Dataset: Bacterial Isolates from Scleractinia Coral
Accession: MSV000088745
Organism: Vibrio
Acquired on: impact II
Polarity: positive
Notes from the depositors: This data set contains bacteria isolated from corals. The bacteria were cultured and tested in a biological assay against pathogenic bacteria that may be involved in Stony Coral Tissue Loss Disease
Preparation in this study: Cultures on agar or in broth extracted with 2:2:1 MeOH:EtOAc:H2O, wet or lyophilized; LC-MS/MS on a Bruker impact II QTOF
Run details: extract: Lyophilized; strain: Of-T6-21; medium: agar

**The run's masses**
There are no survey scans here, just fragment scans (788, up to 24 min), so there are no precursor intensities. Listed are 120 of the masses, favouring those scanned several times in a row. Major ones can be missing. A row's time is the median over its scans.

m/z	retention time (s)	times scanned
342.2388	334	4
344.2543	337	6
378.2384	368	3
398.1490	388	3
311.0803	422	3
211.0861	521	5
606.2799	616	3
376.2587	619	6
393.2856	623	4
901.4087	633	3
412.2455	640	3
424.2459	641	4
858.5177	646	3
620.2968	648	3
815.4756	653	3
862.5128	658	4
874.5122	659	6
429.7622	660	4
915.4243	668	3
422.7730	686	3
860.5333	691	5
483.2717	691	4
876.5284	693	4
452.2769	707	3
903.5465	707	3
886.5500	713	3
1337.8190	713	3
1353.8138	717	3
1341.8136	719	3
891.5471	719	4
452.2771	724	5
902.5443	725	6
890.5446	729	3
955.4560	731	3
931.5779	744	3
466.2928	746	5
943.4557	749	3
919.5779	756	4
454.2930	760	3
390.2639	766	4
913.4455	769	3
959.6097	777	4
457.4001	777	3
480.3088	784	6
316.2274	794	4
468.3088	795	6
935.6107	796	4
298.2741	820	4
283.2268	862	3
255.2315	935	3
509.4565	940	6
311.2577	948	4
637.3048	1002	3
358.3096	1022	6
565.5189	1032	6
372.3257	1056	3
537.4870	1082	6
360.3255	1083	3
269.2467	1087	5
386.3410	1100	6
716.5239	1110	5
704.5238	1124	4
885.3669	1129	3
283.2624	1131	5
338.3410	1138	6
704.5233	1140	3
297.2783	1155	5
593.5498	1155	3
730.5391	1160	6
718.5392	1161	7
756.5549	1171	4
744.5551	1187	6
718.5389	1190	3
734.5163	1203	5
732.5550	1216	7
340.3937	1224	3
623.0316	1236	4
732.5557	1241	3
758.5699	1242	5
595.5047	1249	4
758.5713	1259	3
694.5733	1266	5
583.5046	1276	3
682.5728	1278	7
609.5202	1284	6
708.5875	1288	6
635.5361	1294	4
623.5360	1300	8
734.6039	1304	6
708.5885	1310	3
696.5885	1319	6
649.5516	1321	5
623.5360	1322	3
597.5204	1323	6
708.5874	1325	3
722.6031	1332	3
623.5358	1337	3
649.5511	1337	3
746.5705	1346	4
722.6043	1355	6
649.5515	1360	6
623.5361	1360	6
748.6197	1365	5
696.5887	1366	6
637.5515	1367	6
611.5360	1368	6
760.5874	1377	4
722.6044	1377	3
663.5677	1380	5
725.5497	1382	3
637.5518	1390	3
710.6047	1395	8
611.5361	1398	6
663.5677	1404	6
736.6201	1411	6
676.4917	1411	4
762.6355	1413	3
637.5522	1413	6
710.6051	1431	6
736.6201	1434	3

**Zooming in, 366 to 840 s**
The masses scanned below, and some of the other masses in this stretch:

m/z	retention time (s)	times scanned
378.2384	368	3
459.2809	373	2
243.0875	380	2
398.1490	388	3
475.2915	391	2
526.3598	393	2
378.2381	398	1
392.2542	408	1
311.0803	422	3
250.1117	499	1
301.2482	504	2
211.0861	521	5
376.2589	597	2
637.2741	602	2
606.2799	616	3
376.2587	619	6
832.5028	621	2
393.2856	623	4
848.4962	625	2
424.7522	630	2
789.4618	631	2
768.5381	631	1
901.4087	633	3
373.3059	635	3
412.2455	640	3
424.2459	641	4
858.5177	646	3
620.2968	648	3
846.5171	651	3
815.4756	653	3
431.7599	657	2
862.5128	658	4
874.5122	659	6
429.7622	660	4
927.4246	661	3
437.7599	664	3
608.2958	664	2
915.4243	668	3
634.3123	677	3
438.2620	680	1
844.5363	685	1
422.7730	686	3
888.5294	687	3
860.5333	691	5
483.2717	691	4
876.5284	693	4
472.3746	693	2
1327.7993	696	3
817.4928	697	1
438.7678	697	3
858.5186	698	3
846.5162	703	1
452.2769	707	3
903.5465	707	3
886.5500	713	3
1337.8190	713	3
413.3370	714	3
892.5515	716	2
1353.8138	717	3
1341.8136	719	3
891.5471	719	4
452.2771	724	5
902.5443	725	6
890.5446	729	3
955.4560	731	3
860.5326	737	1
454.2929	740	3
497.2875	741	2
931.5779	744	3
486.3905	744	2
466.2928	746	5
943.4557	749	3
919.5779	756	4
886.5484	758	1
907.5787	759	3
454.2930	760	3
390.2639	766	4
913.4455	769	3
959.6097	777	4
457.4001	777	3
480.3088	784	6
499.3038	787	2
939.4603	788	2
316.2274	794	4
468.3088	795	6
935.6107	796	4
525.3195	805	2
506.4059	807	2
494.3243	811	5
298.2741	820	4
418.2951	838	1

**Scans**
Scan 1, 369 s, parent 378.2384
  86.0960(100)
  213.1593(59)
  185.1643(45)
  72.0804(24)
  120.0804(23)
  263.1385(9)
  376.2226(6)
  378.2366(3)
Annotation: C20H32N3O4+; most likely C20H31N3O4 as [M+H]+. No structure assigned. Class: Polypeptides.
Fragment ions: 72.0804 C4H10N+; 86.0960 C5H12N+; 120.0804 C8H10N+; 185.1643 C10H21N2O+; 213.1593 C11H21N2O2+; 263.1385 C14H19N2O3+; 378.2366 C20H32N3O4+ precursor
Structure candidates for C20H31N3O4 [M+H]+, most likely first: 0.44 Ile-Val-Phe, CCC(C)C(N)C(=O)NC(C(=O)NC(Cc1ccccc1)C(=O)O)C(C)C; 0.04 Leu-Val-Phe, CC(C)CC(N)C(=O)NC(C(=O)NC(Cc1ccccc1)C(=O)O)C(C)C; 0.03 Val-Ile-Phe, CCC(C)C(NC(=O)C(N)C(C)C)C(=O)NC(Cc1ccccc1)C(=O)O; 0.49 not listed

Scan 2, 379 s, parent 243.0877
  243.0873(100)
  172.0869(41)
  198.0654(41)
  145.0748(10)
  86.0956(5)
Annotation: C12H10N4O2, seen as [M+H]+; assigned to lumichrome, Cc1cc2nc3[nH]c(=O)[nH]c(=O)c3nc2cc1C. Class: Pteridines and derivatives.
Fragment ions: 145.0748 C9H9N2+ loss of C3H2N2O2; 172.0869 C10H10N3+ loss of C2HNO2; 198.0654 C11H8N3O+ loss of CH3NO; 243.0873 C12H11N4O2+ precursor
Structure candidates for C12H10N4O2 [M+H]+, most likely first: 0.94 lumichrome, Cc1cc2nc3[nH]c(=O)[nH]c(=O)c3nc2cc1C; 0.06 not listed

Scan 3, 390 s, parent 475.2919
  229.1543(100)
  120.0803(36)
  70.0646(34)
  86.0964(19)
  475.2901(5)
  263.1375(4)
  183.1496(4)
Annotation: C25H39N4O5+; most likely C25H38N4O5 as [M+H]+. No structure assigned. Class: Polypeptides.
Fragment ions: 70.0646 C4H8N+; 86.0964 C5H12N+; 120.0803 C8H10N+; 229.1543 C11H21N2O3+; 263.1375 C14H19N2O3+; 475.2901 C25H39N4O5+ precursor
Structure candidates for C25H38N4O5 [M+H]+, most likely first: 0.08 CCC(C)C(NC(=O)C1CCCN1C(=O)C(Cc1ccccc1)NC(=O)C(N)C(C)C)C(=O)O (in silico); 0.07 CC(C)CC(NC(=O)C1CCCN1C(=O)C(Cc1ccccc1)NC(=O)C(N)C(C)C)C(=O)O (in silico); 0.85 not listed

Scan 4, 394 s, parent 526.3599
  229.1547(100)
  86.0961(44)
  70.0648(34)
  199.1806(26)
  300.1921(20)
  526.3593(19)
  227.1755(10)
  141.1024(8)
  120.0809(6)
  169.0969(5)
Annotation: C26H48N5O6+; most likely C26H47N5O6 as [M+H]+. No structure assigned.
Fragment ions: 70.0648 C4H8N+; 86.0961 C5H12N+; 120.0809 C8H10N+; 141.1024 C7H13N2O+; 169.0969 C8H13N2O2+; 199.1806 C11H23N2O+; 227.1755 C12H23N2O2+; 229.1547 C11H21N2O3+; 526.3593 C26H48N5O6+ precursor

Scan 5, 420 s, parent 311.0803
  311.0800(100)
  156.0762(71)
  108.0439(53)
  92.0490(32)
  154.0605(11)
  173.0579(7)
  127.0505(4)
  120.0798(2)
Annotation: [M+H]+, C12H14N4O4S, n1c(OC)cc(NS(=O)(=O)c2ccc(N)cc2)nc1OC, Sulfadimethoxine [level 2].
Fragment ions: 92.0490 C6H6N+ from *c1ccc(N)cc1; 108.0439 C6H6NO+; 127.0505 C5H7N2O2+; 154.0605 C6H8N3O2+ from *Nc1cc(OC)nc(OC)n1; 156.0762 C6H10N3O2+ from *Nc1cc(OC)nc(OC)n1; 173.0579 C9H7N3O+•; 311.0800 C12H15N4O4S+ precursor

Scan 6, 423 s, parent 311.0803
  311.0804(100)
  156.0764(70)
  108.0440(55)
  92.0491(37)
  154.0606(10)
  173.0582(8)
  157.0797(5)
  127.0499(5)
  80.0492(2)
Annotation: [M+H]+ of Sulfadimethoxine (C12H14N4O4S); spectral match. COc1cc(NS(=O)(=O)c2ccc(N)cc2)nc(OC)n1.
Fragment ions: 80.0492 C5H6N+; 92.0491 C6H6N+ from *c1ccc(N)cc1; 108.0440 C6H6NO+; 127.0499 C5H7N2O2+; 154.0606 C6H8N3O2+ from *Nc1cc(OC)nc(OC)n1; 156.0764 C6H10N3O2+ from *Nc1cc(OC)nc(OC)n1; 311.0804 C12H15N4O4S+ precursor

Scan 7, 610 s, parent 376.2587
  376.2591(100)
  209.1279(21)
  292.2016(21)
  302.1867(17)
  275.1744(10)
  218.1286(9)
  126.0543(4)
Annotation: Composition C21H34N3O3+; not identified further. Class: Benzene and substituted derivatives.
Fragment ions: 126.0543 C6H8NO2+; 209.1279 C11H17N2O2+; 218.1286 C12H16N3O+; 275.1744 C16H23N2O2+; 292.2016 C16H26N3O2+ loss of C5H8O; 302.1867 C19H26O3+•; 376.2591 C21H34N3O3+ precursor

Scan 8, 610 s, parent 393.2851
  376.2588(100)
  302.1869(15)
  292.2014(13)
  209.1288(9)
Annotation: [M+NH4]+ of C21H33N3O3; best candidate, uncertain: CC(C)(C)C(=O)Nc1cc(NC(=O)C(C)(C)C)cc(NC(=O)C(C)(C)C)c1.
Fragment ions: 292.2014 C16H26N3O2+; 302.1869 C19H26O3+•; 376.2588 C21H34N3O3+ loss of NH3
Structure candidates for C21H33N3O3 [M+NH4]+, most likely first: 0.65 CC(C)(C)C(=O)Nc1cc(NC(=O)C(C)(C)C)cc(NC(=O)C(C)(C)C)c1; 0.05 N-[3,5-bis(2-methylbutanoylamino)phenyl]-2-methylbutanamide, CCC(C)C(=O)Nc1cc(NC(=O)C(C)CC)cc(NC(=O)C(C)CC)c1; 0.30 not listed

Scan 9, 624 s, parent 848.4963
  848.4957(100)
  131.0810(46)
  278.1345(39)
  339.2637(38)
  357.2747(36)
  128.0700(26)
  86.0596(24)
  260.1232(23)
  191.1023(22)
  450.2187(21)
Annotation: C38H70N7O14+; most likely C38H69N7O14 as [M+H]+. No structure assigned.
Fragment ions: 86.0596 C4H8NO+; 128.0700 C6H10NO2+; 131.0810 C5H11N2O2+; 191.1023 C7H15N2O4+; 260.1232 C10H18N3O5+; 339.2637 C19H35N2O3+; 848.4957 C38H70N7O14+ precursor
Structure candidates for C38H69N7O14 [M+H]+, most likely first: 0.20 CCCCCCCCCCCC(O)CC(=O)NC(CCCN(O)C(C)=O)C(=O)NC(CCCN(O)C(C)=O)C(=O)NC(CO)C(=O)NC(CCCN(O)C(C)=O)C(=O)O (in silico); 0.80 not listed

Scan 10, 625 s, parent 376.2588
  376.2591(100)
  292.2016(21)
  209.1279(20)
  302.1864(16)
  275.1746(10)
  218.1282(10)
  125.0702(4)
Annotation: This mass peaks at the same time as that of scan 8, and together they fit one molecule, C21H33N3O3, as [M+NH4]+ there and [M+H]+ here. So this ion is probably C21H34N3O3+.
Fragment ions: 125.0702 C6H9N2O+; 209.1279 C11H17N2O2+; 218.1282 C12H16N3O+; 275.1746 C16H23N2O2+; 292.2016 C16H26N3O2+ loss of C5H8O; 376.2591 C21H34N3O3+ precursor

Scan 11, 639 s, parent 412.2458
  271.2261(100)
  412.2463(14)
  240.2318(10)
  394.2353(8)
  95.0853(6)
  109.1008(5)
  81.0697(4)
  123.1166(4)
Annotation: Fragments are those of a lysophosphatidylethanolamine. Mass fits LPE 13:0, C18H38NO7P, as [M+H]+. Branching and the place of the chain on the backbone are not determined.
Fragment ions: 81.0697 C6H9+; 95.0853 C7H11+; 109.1008 C8H13+; 240.2318 C15H30NO+; 271.2261 C16H31O3+; 394.2353 C18H37NO6P+ loss of H2O; 412.2463 C18H39NO7P+ precursor

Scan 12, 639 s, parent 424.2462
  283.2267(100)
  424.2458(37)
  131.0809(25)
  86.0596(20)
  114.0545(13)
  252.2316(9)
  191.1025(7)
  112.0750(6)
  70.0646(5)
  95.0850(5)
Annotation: LPE 14:1, C19H38NO7P, [M+H]+; lysophosphatidylethanolamine by its class-specific fragments.
Fragment ions: 70.0646 C4H8N+; 86.0596 C4H8NO+; 95.0850 C7H11+; 112.0750 C6H10NO+; 114.0545 C5H8NO2+; 252.2316 C16H30NO+; 283.2267 C17H31O3+; 424.2458 C19H39NO7P+ precursor

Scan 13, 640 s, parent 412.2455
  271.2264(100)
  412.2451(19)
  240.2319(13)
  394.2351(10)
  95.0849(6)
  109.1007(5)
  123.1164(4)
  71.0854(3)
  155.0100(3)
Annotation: lysophosphatidylethanolamine; LPE 13:0; C18H38NO7P; [M+H]+. Branching and the place of the chain on the backbone are not determined.
Fragment ions: 95.0849 C7H11+; 109.1007 C8H13+; 240.2319 C15H30NO+; 271.2264 C16H31O3+; 394.2351 C18H37NO6P+ loss of H2O; 412.2451 C18H39NO7P+ precursor

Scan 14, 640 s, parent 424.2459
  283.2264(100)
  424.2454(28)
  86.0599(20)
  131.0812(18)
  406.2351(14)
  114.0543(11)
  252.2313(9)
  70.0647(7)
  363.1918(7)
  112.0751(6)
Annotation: [M+H]+ of LPE 14:1, C19H38NO7P (rule-based lipid annotation).
Fragment ions: 70.0647 C4H8N+; 86.0599 C4H8NO+; 112.0751 C6H10NO+; 114.0543 C5H8NO2+; 252.2313 C16H30NO+; 283.2264 C17H31O3+; 363.1918 C17H32O6P+ loss of C2H7NO; 406.2351 C19H37NO6P+ loss of H2O; 424.2454 C19H39NO7P+ precursor

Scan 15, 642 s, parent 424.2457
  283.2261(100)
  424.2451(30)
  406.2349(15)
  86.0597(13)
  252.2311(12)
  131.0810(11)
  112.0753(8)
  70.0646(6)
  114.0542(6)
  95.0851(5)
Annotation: Lipid: LPE 14:1 (C19H38NO7P, [M+H]+).
Fragment ions: 70.0646 C4H8N+; 86.0597 C4H8NO+; 95.0851 C7H11+; 112.0753 C6H10NO+; 114.0542 C5H8NO2+; 252.2311 C16H30NO+; 283.2261 C17H31O3+; 406.2349 C19H37NO6P+ loss of H2O; 424.2451 C19H39NO7P+ precursor

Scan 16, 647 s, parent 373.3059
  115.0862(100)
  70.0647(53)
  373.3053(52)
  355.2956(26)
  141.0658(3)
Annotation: C20H41N2O4+; most likely C20H40N2O4 as [M+H]+. No structure assigned. Class: Carboxylic acids and derivatives.
Fragment ions: 70.0647 C4H8N+; 115.0862 C5H11N2O+; 355.2956 C20H39N2O3+ loss of H2O; 373.3053 C20H41N2O4+ precursor

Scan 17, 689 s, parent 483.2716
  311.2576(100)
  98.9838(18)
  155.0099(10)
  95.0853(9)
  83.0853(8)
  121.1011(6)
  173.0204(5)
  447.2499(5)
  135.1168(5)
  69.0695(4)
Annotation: C22H44O9P+; most likely C22H43O9P as [M+H]+. No structure assigned. Class: Glycerophospholipids.
Fragment ions: 69.0695 C5H9+; 83.0853 C6H11+; 95.0853 C7H11+; 98.9838 H4O4P+; 121.1011 C9H13+; 135.1168 C10H15+; 155.0099 C3H8O5P+; 173.0204 C3H10O6P+; 311.2576 C19H35O3+; 447.2499 C22H40O7P+ loss of 2 H2O

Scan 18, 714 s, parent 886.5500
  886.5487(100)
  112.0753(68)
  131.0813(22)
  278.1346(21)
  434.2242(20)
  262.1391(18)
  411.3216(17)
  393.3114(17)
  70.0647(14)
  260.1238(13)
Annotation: By mass alone: 131.0813 C5H11N2O2+, 112.0753 C6H10NO+, 70.0647 C4H8N+. Often a marker: 70.0647 (proline immonium); isomers are possible.

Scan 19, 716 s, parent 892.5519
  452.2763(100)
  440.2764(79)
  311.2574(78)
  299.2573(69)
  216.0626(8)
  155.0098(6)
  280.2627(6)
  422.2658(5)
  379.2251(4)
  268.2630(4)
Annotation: Tentative composition C41H76N7O14+. What was isolated is the M+2 isotope of that ion.

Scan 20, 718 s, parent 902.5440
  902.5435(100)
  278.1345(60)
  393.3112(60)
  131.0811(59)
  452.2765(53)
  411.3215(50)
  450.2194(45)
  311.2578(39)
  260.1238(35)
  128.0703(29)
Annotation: Tentative composition C42H76N7O14+.
Fragment ions: 128.0703 C6H10NO2+; 131.0811 C5H11N2O2+; 311.2578 C19H35O3+; 393.3112 C23H41N2O3+; 902.5435 C42H76N7O14+ precursor
Structure candidates for C42H75N7O14 [M+H]+, most likely first: 0.11 CCCCCCC=CCCCCCCCC(O)CC(=O)NC(CCCN(O)C(C)=O)C(=O)NC(CCCN(O)C(C)=O)C(=O)NC(CO)C(=O)NC(CCCN(O)C(C)=O)C(=O)O (in silico); 0.89 not listed

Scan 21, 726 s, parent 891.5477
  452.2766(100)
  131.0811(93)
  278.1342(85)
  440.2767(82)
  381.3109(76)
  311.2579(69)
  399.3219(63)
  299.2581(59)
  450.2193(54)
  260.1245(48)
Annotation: Tentative composition C41H76N7O14+. What was isolated is the M+1 isotope of that ion.

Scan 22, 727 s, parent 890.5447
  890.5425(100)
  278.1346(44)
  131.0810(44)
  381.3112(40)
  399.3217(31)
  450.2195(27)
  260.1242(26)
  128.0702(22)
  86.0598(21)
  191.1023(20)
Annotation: C41H76N7O14+; most likely C41H75N7O14 as [M+H]+. No structure assigned.
Fragment ions: 86.0598 C4H8NO+; 128.0702 C6H10NO2+; 131.0810 C5H11N2O2+; 191.1023 C7H15N2O4+; 381.3112 C22H41N2O3+; 890.5425 C41H76N7O14+ precursor
Structure candidates for C41H75N7O14 [M+H]+, most likely first: 0.14 CCCCCCCCCCCCCCC(O)CC(=O)NC(CCCN(O)C(C)=O)C(=O)NC(CCCN(O)C(C)=O)C(=O)NC(CO)C(=O)NC(CCCN(O)C(C)=O)C(=O)O (in silico); 0.86 not listed

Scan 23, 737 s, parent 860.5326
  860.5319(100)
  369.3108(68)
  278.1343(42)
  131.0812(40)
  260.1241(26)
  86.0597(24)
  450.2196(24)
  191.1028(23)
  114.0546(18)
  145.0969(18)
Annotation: C40H74N7O13+; most likely C40H73N7O13 as [M+H]+. No structure assigned.
Fragment ions: 86.0597 C4H8NO+; 114.0546 C5H8NO2+; 131.0812 C5H11N2O2+; 145.0969 C6H13N2O2+; 369.3108 C21H41N2O3+; 860.5319 C40H74N7O13+ precursor
Structure candidates for C40H73N7O13 [M+H]+, most likely first: 0.20 CCCCCCCCCCCCCCCC(=O)NC(CCCN(O)C(C)=O)C(=O)NC(CCCN(O)C(C)=O)C(=O)NC(CO)C(=O)NC(CCCN(O)C(C)=O)C(=O)O (in silico); 0.80 not listed

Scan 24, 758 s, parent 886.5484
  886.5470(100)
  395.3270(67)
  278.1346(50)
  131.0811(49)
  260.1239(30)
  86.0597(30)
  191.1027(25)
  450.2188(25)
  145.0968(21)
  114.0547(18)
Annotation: By mass alone: 145.0968 C6H13N2O2+, 131.0811 C5H11N2O2+, 114.0547 C5H8NO2+, 86.0597 C4H8NO+.

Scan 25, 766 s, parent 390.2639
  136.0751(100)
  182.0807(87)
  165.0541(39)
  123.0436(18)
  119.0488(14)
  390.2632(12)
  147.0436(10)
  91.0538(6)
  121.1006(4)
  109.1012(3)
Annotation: Tentatively the lipid FA 14:1 amide of tyrosine (C23H35NO4, [M+H]+).
Fragment ions: 91.0538 C7H7+; 119.0488 C8H7O+; 123.0436 C7H7O2+; 136.0751 C8H10NO+; 147.0436 C9H7O2+; 165.0541 C9H9O3+; 182.0807 C9H12NO3+; 390.2632 C23H36NO4+ precursor

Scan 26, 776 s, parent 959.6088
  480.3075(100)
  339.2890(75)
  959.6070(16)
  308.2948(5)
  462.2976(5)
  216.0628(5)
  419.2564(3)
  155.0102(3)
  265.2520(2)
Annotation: Tentative composition C46H93N2O14P2+. Class: Glycerophospholipids.
Fragment ions: 216.0628 C5H15NO6P+; 308.2948 C20H38NO+; 339.2890 C21H39O3+; 959.6070 C46H93N2O14P2+ precursor

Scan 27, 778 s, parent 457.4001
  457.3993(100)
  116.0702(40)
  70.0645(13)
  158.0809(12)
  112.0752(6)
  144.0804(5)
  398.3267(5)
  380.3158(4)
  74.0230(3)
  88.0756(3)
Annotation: Candidate ion formulas, none certain: C26H53N2O4+ 0.78. Top candidate: [M+H]+ of C26H52N2O4. Assuming C26H53N2O4+: fragments: 398.3267 C23H44NO4+, 380.3158 C23H42NO3+, 158.0809 C7H12NO3+, 144.0804 C10H10N+, 116.0702 C5H10NO2+, 112.0752 C6H10NO+, 88.0756 C4H10NO+, 74.0230 C2H4NO2+, 70.0645 C4H8N+. Precursor loses C3H9N to 398.3267.

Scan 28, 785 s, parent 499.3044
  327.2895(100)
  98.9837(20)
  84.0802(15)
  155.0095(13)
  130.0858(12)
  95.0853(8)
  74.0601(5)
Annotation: By mass alone: 130.0858 C6H12NO2+, 95.0853 C7H11+, 84.0802 C5H10N+, 74.0601 C3H8NO+. Often a marker: 84.0802 (lysine or pipecolate immonium); isomers are possible.

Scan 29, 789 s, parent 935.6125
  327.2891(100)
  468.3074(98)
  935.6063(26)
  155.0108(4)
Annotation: Composition C44H93N2O14P2+; not identified further.
Fragment ions: 327.2891 C20H39O3+; 935.6063 C44H93N2O14P2+ precursor

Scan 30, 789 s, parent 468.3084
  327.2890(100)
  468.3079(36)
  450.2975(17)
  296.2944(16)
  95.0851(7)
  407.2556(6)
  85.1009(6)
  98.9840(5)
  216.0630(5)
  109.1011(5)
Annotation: Level 3: LPE 17:0 | C22H46NO7P | [M+H]+.
Fragment ions: 85.1009 C6H13+; 95.0851 C7H11+; 98.9840 H4O4P+; 109.1011 C8H13+; 216.0630 C5H15NO6P+; 296.2944 C19H38NO+; 327.2890 C20H39O3+; 407.2556 C20H40O6P+ loss of C2H7NO; 450.2975 C22H45NO6P+ loss of H2O; 468.3079 C22H47NO7P+ precursor

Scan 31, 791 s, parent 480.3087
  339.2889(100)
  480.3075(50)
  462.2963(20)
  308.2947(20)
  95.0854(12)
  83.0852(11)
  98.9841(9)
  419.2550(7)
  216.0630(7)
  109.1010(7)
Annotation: [M+H]+ of LPE 18:1, C23H46NO7P (rule-based lipid annotation). Double-bond position and branching are not determined.
Fragment ions: 83.0852 C6H11+; 95.0854 C7H11+; 98.9841 H4O4P+; 109.1010 C8H13+; 216.0630 C5H15NO6P+; 308.2947 C20H38NO+; 339.2889 C21H39O3+; 419.2550 C21H40O6P+ loss of C2H7NO; 462.2963 C23H45NO6P+ loss of H2O; 480.3075 C23H47NO7P+ precursor

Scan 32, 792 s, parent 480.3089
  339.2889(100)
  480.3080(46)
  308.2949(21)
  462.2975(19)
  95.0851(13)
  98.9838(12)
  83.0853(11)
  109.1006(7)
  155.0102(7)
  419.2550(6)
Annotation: lysophosphatidylethanolamine; LPE 18:1; C23H46NO7P; [M+H]+. Double-bond position and branching are not determined.
Fragment ions: 83.0853 C6H11+; 95.0851 C7H11+; 98.9838 H4O4P+; 109.1006 C8H13+; 155.0102 C3H8O5P+; 308.2949 C20H38NO+; 339.2889 C21H39O3+; 419.2550 C21H40O6P+ loss of C2H7NO; 462.2975 C23H45NO6P+ loss of H2O; 480.3080 C23H47NO7P+ precursor

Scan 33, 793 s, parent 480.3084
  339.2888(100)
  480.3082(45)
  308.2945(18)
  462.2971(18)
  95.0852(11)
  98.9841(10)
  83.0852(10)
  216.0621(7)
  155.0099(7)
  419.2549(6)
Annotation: [M+H]+ of LPE 18:1, C23H46NO7P (rule-based lipid annotation). Double-bond position and branching are not determined.
Fragment ions: 83.0852 C6H11+; 95.0852 C7H11+; 98.9841 H4O4P+; 155.0099 C3H8O5P+; 216.0621 C5H15NO6P+; 308.2945 C20H38NO+; 339.2888 C21H39O3+; 419.2549 C21H40O6P+ loss of C2H7NO; 462.2971 C23H45NO6P+ loss of H2O; 480.3082 C23H47NO7P+ precursor

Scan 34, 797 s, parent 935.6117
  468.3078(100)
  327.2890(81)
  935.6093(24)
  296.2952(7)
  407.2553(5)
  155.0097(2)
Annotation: Elutes with scan 30, and the two masses fit one molecule, C22H46NO7P, as [M+H]+ there and [2M+H]+ here. So this ion is probably C44H93N2O14P2+.
Fragment ions: 327.2890 C20H39O3+; 935.6093 C44H93N2O14P2+ precursor

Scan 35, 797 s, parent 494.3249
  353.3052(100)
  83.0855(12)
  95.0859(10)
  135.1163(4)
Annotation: Composition C24H49NO7P+; not identified further. Class: Glycerophospholipids.
Fragment ions: 83.0855 C6H11+; 95.0859 C7H11+; 135.1163 C10H15+; 353.3052 C22H41O3+

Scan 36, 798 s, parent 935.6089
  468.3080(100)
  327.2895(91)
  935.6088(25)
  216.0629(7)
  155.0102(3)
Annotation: Elutes with scan 30, and the two masses fit one molecule, C22H46NO7P, as [M+H]+ there and [2M+H]+ here. That would make the ion C44H93N2O14P2+.
Fragment ions: 216.0629 C5H15NO6P+; 327.2895 C20H39O3+; 935.6088 C44H93N2O14P2+ precursor

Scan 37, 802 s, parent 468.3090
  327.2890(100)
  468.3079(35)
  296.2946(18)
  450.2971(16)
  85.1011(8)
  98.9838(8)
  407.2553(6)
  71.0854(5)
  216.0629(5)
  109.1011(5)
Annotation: [M+H]+ of LPE 17:0, C22H46NO7P (rule-based lipid annotation).
Fragment ions: 71.0854 C5H11+; 85.1011 C6H13+; 98.9838 H4O4P+; 109.1011 C8H13+; 216.0629 C5H15NO6P+; 296.2946 C19H38NO+; 327.2890 C20H39O3+; 407.2553 C20H40O6P+ loss of C2H7NO; 450.2971 C22H45NO6P+ loss of H2O; 468.3079 C22H47NO7P+ precursor

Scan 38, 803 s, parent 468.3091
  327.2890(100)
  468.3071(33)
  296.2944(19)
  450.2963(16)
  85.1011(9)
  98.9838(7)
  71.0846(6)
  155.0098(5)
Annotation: [M+H]+ of LPE 17:0, C22H46NO7P (rule-based lipid annotation). Branching and the place of the chain on the backbone are not determined.
Fragment ions: 71.0846 C5H11+; 85.1011 C6H13+; 98.9838 H4O4P+; 155.0098 C3H8O5P+; 296.2944 C19H38NO+; 327.2890 C20H39O3+; 450.2963 C22H45NO6P+ loss of H2O; 468.3071 C22H47NO7P+ precursor

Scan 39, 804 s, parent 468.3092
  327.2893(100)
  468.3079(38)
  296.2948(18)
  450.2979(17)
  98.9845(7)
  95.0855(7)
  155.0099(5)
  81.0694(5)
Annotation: [M+H]+ of LPE 17:0, C22H46NO7P (rule-based lipid annotation).
Fragment ions: 81.0694 C6H9+; 95.0855 C7H11+; 98.9845 H4O4P+; 155.0099 C3H8O5P+; 296.2948 C19H38NO+; 327.2893 C20H39O3+; 450.2979 C22H45NO6P+ loss of H2O; 468.3079 C22H47NO7P+ precursor

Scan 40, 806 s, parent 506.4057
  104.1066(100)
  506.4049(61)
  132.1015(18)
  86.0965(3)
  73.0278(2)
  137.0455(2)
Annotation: Candidate ion formulas, none certain: C27H56NO7+ 0.46. By mass alone: 132.1015 C6H14NO2+, 104.1066 C5H14NO+. Often a marker: 104.1066 (choline); isomers are possible.

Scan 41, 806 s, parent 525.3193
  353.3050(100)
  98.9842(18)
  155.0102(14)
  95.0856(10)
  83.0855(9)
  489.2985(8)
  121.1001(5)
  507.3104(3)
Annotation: Tentatively the lipid LPG 19:1 (C25H49O9P, [M+H]+).
Fragment ions: 83.0855 C6H11+; 95.0856 C7H11+; 98.9842 H4O4P+; 121.1001 C9H13+; 155.0102 C3H8O5P+; 353.3050 C22H41O3+

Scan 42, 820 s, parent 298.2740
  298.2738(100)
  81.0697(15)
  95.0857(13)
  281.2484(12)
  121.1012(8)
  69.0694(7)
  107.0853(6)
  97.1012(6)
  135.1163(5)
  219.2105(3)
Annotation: Composition C18H36NO2+; not identified further. Class: Organonitrogen compounds.
Fragment ions: 69.0694 C5H9+; 81.0697 C6H9+; 95.0857 C7H11+; 97.1012 C7H13+; 107.0853 C8H11+; 121.1012 C9H13+; 135.1163 C10H15+; 219.2105 C16H27+; 298.2738 C18H36NO2+ precursor

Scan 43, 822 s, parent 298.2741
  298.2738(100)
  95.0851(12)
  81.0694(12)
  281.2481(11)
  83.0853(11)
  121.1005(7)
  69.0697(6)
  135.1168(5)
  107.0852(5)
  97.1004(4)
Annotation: Composition C18H36NO2+; not identified further.
Fragment ions: 69.0697 C5H9+; 81.0694 C6H9+; 83.0853 C6H11+; 95.0851 C7H11+; 97.1004 C7H13+; 107.0852 C8H11+; 121.1005 C9H13+; 135.1168 C10H15+; 298.2738 C18H36NO2+ precursor

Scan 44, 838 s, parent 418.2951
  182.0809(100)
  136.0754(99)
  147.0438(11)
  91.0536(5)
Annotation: Probably FA 16:1 amide of tyrosine, C25H39NO4, as [M+H]+.
Fragment ions: 91.0536 C7H7+; 136.0754 C8H10NO+; 147.0438 C9H7O2+; 182.0809 C9H12NO3+

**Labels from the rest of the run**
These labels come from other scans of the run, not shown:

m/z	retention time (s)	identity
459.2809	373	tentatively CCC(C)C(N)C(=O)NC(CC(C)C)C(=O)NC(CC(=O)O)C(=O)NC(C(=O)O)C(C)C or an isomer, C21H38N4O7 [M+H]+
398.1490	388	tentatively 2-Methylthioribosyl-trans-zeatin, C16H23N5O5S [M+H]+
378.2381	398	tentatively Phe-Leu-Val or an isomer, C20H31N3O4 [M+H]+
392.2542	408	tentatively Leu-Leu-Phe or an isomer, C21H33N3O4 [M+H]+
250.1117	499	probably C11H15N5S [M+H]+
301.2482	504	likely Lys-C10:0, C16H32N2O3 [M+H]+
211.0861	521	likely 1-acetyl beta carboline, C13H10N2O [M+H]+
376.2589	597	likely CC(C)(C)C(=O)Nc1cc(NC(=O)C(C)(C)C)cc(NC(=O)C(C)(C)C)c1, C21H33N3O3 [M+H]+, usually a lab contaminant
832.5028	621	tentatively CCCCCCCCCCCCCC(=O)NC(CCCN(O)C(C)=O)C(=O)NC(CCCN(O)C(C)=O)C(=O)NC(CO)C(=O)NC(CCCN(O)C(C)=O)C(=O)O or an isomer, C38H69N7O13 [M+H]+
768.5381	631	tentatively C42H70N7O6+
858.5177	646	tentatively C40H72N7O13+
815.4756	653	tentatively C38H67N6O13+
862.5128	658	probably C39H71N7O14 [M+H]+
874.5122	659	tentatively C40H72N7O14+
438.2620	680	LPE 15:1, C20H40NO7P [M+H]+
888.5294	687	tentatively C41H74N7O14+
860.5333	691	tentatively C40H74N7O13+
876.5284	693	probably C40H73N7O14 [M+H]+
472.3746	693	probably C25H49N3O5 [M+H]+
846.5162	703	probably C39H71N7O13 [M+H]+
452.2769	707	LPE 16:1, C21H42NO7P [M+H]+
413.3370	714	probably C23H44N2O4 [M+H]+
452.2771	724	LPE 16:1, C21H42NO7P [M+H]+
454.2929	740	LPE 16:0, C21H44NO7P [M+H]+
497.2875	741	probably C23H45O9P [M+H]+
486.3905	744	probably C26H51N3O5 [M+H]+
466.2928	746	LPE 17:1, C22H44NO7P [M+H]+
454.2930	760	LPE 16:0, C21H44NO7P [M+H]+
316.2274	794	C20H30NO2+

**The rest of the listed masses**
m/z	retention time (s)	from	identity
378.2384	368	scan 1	probably C20H31N3O4 [M+H]+
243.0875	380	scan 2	lumichrome, C12H10N4O2 [M+H]+
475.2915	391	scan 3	probably C25H38N4O5 [M+H]+
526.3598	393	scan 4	probably C26H47N5O6 [M+H]+
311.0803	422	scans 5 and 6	putatively Sulfadimethoxine, C12H14N4O4S [M+H]+, often an added standard
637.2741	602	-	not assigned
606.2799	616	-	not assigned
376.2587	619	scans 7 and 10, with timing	probably [M+H]+ of the molecule that gives 393.2856 (C21H33N3O3), usually a lab contaminant
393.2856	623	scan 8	tentatively CC(C)(C)C(=O)Nc1cc(NC(=O)C(C)(C)C)cc(NC(=O)C(C)(C)C)c1, C21H33N3O3 [M+NH4]+, usually a lab contaminant
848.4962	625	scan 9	probably C38H69N7O14 [M+H]+
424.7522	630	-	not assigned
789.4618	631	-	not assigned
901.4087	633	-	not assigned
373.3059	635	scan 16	probably C20H40N2O4 [M+H]+
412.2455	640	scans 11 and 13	LPE 13:0, C18H38NO7P [M+H]+
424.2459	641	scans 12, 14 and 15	LPE 14:1, C19H38NO7P [M+H]+
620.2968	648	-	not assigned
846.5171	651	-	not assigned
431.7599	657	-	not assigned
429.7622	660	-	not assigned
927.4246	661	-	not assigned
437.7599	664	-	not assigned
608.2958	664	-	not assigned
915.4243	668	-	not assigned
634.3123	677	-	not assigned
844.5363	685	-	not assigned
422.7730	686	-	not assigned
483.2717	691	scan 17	probably C22H43O9P [M+H]+
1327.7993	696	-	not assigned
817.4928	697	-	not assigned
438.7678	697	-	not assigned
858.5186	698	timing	probably [M+H-H2O]+ of the molecule that gives 876.5284 (C40H73N7O14)
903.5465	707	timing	probably [2M+H]+ of the molecule that gives 452.2769 (LPE 16:1)
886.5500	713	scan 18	not assigned
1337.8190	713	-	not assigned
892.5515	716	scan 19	perhaps an isotope peak of C41H76N7O14+
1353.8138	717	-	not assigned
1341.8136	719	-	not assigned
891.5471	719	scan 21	perhaps an isotope peak of C41H76N7O14+
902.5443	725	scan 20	tentatively C42H76N7O14+
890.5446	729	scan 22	probably C41H75N7O14 [M+H]+
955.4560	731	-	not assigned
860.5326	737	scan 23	probably C40H73N7O13 [M+H]+
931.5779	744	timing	probably [2M+H]+ of the molecule that gives 466.2928 (LPE 17:1)
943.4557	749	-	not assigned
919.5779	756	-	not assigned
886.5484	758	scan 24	not assigned
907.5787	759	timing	probably [2M+H]+ of the molecule that gives 454.2930 (LPE 16:0)
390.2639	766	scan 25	tentatively FA 14:1 amide of tyrosine, C23H35NO4 [M+H]+
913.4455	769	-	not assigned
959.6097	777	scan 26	tentatively C46H93N2O14P2+
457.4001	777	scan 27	not assigned
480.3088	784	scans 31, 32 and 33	LPE 18:1, C23H46NO7P [M+H]+
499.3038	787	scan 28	not assigned
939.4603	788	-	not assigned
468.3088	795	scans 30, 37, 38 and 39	LPE 17:0, C22H46NO7P [M+H]+
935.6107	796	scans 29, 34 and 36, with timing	probably [2M+H]+ of the molecule that gives 468.3088 (LPE 17:0)
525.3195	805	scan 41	tentatively LPG 19:1, C25H49O9P [M+H]+
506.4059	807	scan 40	not assigned
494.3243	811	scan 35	C24H49NO7P+
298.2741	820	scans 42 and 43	C18H36NO2+
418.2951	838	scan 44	likely FA 16:1 amide of tyrosine, C25H39NO4 [M+H]+

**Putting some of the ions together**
- At 623 s, 2 masses probably come from one molecule, tentatively CC(C)(C)C(=O)Nc1cc(NC(=O)C(C)(C)C)cc(NC(=O)C(C)(C)C)c1 (C21H33N3O3), usually a lab contaminant: 393.2856 [M+NH4]+ and 376.2587 [M+H]+.
- At 693 s, 2 masses probably come from one molecule, C40H73N7O14: 876.5284 [M+H]+ and 858.5186 [M+H-H2O]+.
- At 707 s, 2 masses probably come from one molecule, LPE 16:1 (C21H42NO7P): 452.2769 [M+H]+ and 903.5465 [2M+H]+.
- At 746 s, 2 masses probably come from one molecule, LPE 17:1 (C22H44NO7P): 466.2928 [M+H]+ and 931.5779 [2M+H]+.
- At 760 s, 2 masses probably come from one molecule, LPE 16:0 (C21H44NO7P): 454.2930 [M+H]+ and 907.5787 [2M+H]+.
- At 795 s, 2 masses probably come from one molecule, LPE 17:0 (C22H46NO7P): 468.3088 [M+H]+ and 935.6107 [2M+H]+.